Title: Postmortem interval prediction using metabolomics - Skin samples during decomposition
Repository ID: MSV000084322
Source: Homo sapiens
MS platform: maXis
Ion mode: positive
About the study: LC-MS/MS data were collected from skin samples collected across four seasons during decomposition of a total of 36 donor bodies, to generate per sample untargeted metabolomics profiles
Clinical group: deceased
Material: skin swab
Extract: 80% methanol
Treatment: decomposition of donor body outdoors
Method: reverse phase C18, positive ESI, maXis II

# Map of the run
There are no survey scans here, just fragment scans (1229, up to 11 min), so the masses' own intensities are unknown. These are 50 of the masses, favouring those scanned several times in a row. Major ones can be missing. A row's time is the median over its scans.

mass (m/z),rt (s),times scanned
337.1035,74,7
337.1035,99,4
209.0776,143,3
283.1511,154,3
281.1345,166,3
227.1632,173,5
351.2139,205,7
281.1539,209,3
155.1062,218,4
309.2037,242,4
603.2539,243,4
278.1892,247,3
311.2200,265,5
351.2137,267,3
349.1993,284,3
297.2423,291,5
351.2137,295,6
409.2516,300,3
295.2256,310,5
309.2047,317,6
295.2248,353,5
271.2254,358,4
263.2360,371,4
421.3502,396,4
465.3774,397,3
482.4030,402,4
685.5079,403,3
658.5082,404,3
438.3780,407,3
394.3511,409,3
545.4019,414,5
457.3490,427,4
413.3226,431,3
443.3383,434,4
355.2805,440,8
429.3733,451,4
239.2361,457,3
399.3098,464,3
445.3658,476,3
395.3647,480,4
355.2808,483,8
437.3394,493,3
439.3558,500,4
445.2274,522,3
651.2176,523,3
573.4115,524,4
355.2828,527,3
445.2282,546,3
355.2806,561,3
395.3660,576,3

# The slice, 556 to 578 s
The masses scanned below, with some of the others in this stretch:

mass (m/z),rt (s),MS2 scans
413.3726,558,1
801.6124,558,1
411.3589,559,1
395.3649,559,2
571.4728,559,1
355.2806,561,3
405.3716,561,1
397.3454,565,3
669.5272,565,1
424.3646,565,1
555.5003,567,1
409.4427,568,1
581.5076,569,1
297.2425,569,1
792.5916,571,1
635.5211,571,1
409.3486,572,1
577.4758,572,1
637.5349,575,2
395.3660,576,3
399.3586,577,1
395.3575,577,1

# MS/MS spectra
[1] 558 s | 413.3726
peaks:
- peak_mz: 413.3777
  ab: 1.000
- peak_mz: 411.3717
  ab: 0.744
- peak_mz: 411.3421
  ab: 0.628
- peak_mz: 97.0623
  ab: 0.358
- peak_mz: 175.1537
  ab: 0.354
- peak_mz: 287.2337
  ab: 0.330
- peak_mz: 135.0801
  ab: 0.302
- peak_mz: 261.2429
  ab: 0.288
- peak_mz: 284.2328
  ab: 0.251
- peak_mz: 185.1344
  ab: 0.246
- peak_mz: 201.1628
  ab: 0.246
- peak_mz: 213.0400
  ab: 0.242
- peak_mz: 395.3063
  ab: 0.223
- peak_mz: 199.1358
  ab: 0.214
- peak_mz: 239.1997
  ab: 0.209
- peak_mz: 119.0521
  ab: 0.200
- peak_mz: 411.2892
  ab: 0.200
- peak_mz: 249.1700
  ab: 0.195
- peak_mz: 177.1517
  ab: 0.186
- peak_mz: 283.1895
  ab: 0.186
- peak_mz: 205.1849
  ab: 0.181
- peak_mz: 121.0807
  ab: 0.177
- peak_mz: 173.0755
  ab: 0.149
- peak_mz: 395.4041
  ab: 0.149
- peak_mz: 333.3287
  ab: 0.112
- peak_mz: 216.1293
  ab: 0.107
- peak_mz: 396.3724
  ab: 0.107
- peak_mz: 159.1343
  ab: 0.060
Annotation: Tentative composition C29H49O+. A better scan would help confirm this. Much of the strong signal is not assigned to this ion.

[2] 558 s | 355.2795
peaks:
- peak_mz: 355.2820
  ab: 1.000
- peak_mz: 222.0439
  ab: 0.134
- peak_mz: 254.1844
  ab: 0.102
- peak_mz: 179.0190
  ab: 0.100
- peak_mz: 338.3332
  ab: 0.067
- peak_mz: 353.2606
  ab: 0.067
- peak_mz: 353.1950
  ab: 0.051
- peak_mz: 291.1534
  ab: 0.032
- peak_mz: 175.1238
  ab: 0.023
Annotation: Tentative composition C21H39O4+. A better scan would help confirm this.

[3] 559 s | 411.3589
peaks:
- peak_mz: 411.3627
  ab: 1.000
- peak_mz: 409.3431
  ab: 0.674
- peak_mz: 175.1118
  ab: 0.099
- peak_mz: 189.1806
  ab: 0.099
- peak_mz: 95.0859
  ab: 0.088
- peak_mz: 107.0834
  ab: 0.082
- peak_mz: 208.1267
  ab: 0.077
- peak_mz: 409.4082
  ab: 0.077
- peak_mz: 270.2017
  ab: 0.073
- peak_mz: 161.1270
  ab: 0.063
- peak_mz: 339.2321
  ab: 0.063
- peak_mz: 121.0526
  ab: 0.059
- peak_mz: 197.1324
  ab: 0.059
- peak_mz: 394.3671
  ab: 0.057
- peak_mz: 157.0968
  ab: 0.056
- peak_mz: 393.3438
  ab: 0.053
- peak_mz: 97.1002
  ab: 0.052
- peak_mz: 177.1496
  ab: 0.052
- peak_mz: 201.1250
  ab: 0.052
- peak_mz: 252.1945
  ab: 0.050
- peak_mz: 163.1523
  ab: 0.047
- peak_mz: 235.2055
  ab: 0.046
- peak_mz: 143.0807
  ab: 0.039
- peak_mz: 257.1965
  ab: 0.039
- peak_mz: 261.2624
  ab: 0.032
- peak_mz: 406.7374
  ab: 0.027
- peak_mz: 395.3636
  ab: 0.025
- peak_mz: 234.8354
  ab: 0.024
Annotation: By mass alone: 97.1002 C7H13+, 95.0859 C7H11+. Tentative formulas, best first: C24H47N2O3+, score 0.15.

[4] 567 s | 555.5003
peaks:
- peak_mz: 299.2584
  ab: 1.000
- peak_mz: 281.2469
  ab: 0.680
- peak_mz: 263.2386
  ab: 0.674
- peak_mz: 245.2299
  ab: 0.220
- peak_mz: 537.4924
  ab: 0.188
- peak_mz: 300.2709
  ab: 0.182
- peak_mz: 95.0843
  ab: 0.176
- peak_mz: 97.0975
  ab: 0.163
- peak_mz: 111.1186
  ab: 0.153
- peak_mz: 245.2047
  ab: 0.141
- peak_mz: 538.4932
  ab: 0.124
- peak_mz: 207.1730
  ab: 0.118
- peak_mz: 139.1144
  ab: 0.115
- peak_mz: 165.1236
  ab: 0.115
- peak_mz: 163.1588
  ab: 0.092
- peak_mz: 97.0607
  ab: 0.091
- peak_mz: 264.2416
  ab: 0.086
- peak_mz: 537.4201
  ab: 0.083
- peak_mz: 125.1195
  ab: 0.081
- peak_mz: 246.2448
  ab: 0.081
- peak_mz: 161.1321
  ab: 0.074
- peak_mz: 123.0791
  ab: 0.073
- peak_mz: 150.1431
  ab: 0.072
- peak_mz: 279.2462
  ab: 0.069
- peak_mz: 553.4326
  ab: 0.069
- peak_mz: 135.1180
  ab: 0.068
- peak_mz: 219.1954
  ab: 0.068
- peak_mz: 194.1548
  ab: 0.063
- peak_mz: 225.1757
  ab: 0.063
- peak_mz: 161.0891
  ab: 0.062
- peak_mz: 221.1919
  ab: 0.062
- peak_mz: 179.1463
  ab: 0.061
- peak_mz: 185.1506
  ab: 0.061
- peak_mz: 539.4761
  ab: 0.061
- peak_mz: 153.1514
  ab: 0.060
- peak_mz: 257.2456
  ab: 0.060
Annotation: Likely formula C34H66O5 ([M+H]+, ion C34H67O5+). A better scan would help confirm this. Confidence 0.76.
Peak formulas, by exact mass:
537.4924: C34H65O4+
299.2584: C18H35O3+
281.2469: C18H33O2+
263.2386: C18H31O+
257.2456: C16H33O2+
221.1919: C15H25O+
219.1954: C12H27O3+
207.1730: C14H23O+
161.1321: C12H17+
135.1180: C10H15+
123.0791: C8H11O+
111.1186: C8H15+
95.0843: C7H11+

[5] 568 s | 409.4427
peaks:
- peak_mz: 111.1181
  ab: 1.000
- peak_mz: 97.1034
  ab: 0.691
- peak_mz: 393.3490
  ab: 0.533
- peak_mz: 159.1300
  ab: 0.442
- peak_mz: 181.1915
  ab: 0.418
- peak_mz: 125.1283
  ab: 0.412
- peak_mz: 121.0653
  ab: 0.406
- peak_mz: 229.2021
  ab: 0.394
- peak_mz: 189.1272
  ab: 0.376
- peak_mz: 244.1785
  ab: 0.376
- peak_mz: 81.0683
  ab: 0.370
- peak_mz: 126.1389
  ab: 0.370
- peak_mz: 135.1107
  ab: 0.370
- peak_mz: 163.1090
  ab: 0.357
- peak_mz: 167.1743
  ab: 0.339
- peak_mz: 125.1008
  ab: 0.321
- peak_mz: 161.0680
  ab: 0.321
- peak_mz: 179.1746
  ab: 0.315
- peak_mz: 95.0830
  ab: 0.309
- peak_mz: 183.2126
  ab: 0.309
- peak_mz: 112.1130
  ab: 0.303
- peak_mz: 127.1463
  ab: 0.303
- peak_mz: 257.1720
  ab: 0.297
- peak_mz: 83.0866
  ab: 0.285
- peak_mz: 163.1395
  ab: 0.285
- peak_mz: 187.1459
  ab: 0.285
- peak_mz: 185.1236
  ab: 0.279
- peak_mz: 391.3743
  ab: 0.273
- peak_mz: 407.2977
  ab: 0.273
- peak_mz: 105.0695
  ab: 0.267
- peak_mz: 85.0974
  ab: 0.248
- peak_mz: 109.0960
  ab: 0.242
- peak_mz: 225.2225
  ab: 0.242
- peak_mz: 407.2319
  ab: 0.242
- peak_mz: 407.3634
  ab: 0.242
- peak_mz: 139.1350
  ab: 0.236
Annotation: By mass alone: 112.1130 C7H14N+, 111.1181 C8H15+, 83.0866 C6H11+.

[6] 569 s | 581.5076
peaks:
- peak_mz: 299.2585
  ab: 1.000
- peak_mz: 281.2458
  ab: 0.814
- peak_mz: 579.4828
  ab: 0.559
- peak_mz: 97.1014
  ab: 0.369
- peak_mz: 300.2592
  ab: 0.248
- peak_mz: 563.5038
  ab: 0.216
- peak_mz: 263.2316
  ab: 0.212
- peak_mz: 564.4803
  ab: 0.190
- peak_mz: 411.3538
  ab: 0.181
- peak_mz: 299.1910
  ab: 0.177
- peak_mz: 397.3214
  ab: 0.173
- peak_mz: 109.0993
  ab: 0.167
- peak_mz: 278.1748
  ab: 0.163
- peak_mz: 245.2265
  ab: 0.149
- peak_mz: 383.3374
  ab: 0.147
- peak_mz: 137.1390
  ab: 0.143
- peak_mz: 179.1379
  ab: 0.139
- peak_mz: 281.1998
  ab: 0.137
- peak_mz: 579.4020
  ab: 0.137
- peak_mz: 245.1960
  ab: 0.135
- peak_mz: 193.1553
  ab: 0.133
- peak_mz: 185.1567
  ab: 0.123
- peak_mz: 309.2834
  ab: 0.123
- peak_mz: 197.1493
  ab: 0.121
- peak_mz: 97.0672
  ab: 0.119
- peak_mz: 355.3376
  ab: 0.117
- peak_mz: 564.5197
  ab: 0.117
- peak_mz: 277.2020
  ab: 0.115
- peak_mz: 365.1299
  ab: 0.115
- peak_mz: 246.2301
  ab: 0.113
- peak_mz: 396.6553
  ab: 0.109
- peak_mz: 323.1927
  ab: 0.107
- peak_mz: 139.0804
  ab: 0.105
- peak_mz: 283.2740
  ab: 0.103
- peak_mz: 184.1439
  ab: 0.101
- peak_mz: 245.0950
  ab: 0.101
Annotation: Tentative composition C36H69O5+. A better scan would help confirm this. Much of the strong signal is not assigned to this ion.

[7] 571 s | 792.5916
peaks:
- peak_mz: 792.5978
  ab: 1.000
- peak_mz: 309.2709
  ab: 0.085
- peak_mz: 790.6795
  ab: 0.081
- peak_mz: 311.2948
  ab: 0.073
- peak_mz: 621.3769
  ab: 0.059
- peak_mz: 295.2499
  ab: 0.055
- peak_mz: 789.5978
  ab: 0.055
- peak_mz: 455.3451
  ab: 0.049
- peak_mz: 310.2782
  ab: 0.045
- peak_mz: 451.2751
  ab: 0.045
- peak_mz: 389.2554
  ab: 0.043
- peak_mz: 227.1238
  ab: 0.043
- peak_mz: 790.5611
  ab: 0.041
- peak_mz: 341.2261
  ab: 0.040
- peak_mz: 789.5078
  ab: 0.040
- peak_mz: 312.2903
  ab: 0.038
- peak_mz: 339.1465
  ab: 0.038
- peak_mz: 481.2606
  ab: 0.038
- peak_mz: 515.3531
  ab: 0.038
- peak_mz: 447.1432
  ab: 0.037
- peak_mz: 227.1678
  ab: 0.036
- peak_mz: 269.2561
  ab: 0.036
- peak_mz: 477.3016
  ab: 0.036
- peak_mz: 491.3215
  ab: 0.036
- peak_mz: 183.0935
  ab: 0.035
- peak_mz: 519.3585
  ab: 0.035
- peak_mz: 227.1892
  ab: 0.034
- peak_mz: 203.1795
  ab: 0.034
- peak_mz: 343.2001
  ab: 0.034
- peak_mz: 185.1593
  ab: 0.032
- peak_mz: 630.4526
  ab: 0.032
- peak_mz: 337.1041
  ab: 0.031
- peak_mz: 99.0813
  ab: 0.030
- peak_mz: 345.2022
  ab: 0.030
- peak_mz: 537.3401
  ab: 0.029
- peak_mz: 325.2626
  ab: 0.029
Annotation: Tentative composition C44H83NNaO9+. This ion alone may not settle the call. Confidence 0.70.
Peak formulas, by exact mass:
792.5978: C44H83NNaO9+ (precursor)
537.3401: C28H50NaO8+
519.3585: C27H51O9+
455.3451: C28H48NaO3+
345.2022: C19H30NaO4+
312.2903: C19H38NO2+
311.2948: C20H39O2+
227.1238: C10H20NaO4+
203.1795: C15H23+
99.0813: C6H11O+

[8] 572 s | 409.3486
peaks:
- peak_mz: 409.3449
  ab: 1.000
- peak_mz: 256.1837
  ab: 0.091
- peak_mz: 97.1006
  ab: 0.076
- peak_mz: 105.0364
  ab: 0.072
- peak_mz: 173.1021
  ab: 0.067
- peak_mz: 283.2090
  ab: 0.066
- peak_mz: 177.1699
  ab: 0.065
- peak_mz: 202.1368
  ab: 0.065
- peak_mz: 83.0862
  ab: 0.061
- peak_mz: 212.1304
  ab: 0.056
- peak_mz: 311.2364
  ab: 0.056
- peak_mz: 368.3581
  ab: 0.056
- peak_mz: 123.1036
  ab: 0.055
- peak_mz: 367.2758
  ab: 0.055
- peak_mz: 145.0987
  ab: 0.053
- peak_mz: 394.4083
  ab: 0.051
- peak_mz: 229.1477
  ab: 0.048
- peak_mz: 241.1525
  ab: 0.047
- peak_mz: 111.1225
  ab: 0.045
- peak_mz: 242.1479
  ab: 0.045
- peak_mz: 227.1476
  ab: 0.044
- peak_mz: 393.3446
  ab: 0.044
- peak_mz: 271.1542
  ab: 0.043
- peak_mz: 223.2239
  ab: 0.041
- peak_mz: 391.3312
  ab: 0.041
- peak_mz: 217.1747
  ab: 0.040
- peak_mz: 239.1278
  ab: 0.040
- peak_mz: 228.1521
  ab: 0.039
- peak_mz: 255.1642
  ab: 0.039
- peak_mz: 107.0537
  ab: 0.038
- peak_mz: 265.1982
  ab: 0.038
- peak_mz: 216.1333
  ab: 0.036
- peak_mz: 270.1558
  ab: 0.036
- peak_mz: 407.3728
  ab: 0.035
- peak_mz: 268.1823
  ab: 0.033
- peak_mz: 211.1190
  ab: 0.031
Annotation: By mass alone: 97.1006 C7H13+, 83.0862 C6H11+.

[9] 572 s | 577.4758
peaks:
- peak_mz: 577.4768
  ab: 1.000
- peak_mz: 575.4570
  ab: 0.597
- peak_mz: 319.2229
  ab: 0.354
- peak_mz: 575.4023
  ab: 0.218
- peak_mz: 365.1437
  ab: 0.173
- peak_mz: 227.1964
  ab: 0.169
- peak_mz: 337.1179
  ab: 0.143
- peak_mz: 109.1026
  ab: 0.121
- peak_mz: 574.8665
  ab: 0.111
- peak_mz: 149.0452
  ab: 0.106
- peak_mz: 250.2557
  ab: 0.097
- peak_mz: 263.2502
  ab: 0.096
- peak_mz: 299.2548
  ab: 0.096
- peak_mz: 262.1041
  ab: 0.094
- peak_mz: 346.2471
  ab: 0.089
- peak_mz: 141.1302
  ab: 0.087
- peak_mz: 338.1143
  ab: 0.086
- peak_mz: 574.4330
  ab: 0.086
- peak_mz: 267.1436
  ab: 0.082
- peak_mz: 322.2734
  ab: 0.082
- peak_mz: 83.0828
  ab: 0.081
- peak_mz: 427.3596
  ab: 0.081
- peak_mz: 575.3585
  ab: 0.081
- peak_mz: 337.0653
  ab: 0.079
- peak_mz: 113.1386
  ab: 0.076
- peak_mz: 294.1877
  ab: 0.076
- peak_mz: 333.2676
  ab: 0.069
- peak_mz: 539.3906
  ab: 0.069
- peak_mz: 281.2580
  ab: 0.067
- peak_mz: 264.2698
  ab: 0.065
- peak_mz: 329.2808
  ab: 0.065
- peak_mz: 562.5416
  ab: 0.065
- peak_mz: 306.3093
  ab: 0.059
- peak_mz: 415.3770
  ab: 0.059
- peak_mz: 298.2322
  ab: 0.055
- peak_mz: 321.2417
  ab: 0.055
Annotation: Tentative composition C36H65O5+. A better scan would help confirm this. Much of the strong signal is not assigned to this ion.

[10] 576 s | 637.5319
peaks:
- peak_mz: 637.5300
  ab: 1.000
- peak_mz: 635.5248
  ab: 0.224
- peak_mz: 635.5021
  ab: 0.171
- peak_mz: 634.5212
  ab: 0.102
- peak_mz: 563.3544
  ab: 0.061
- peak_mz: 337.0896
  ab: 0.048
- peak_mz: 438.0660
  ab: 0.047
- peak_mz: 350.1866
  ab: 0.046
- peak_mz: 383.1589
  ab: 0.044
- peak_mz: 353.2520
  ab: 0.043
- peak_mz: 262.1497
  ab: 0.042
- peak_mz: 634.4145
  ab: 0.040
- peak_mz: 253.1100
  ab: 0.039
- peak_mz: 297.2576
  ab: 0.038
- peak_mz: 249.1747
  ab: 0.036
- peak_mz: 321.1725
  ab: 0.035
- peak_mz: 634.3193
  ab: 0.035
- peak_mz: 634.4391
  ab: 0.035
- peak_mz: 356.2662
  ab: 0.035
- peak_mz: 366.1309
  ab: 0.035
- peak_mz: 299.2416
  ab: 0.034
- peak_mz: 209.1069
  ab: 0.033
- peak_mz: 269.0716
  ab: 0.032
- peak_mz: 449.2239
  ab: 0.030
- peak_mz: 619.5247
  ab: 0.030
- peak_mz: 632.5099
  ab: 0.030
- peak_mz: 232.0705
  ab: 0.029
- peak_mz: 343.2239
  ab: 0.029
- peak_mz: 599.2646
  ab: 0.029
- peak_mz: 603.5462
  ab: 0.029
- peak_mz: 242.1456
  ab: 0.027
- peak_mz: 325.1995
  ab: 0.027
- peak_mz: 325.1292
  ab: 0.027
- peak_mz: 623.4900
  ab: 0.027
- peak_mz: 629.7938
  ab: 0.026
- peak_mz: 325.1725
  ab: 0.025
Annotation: Tentative composition C39H71O6+. The selected precursor is its M+2 isotope peak.

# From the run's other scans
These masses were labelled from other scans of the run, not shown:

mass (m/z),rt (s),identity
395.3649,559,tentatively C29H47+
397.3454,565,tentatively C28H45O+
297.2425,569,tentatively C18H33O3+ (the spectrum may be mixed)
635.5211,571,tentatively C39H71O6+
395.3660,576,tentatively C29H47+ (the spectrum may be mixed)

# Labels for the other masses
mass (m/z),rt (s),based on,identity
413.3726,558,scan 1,tentatively C29H49O+ (the spectrum may be mixed)
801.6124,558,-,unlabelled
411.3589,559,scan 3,unlabelled
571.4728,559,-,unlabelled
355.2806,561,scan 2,tentatively C21H39O4+
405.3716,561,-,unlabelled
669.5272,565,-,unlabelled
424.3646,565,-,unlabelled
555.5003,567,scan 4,probably C34H66O5 [M+H]+
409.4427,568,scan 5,unlabelled
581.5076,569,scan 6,tentatively C36H69O5+ (the spectrum may be mixed)
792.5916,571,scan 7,tentatively C44H83NNaO9+
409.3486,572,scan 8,unlabelled
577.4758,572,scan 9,tentatively C36H65O5+ (the spectrum may be mixed)
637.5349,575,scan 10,perhaps an isotope peak of C39H71O6+
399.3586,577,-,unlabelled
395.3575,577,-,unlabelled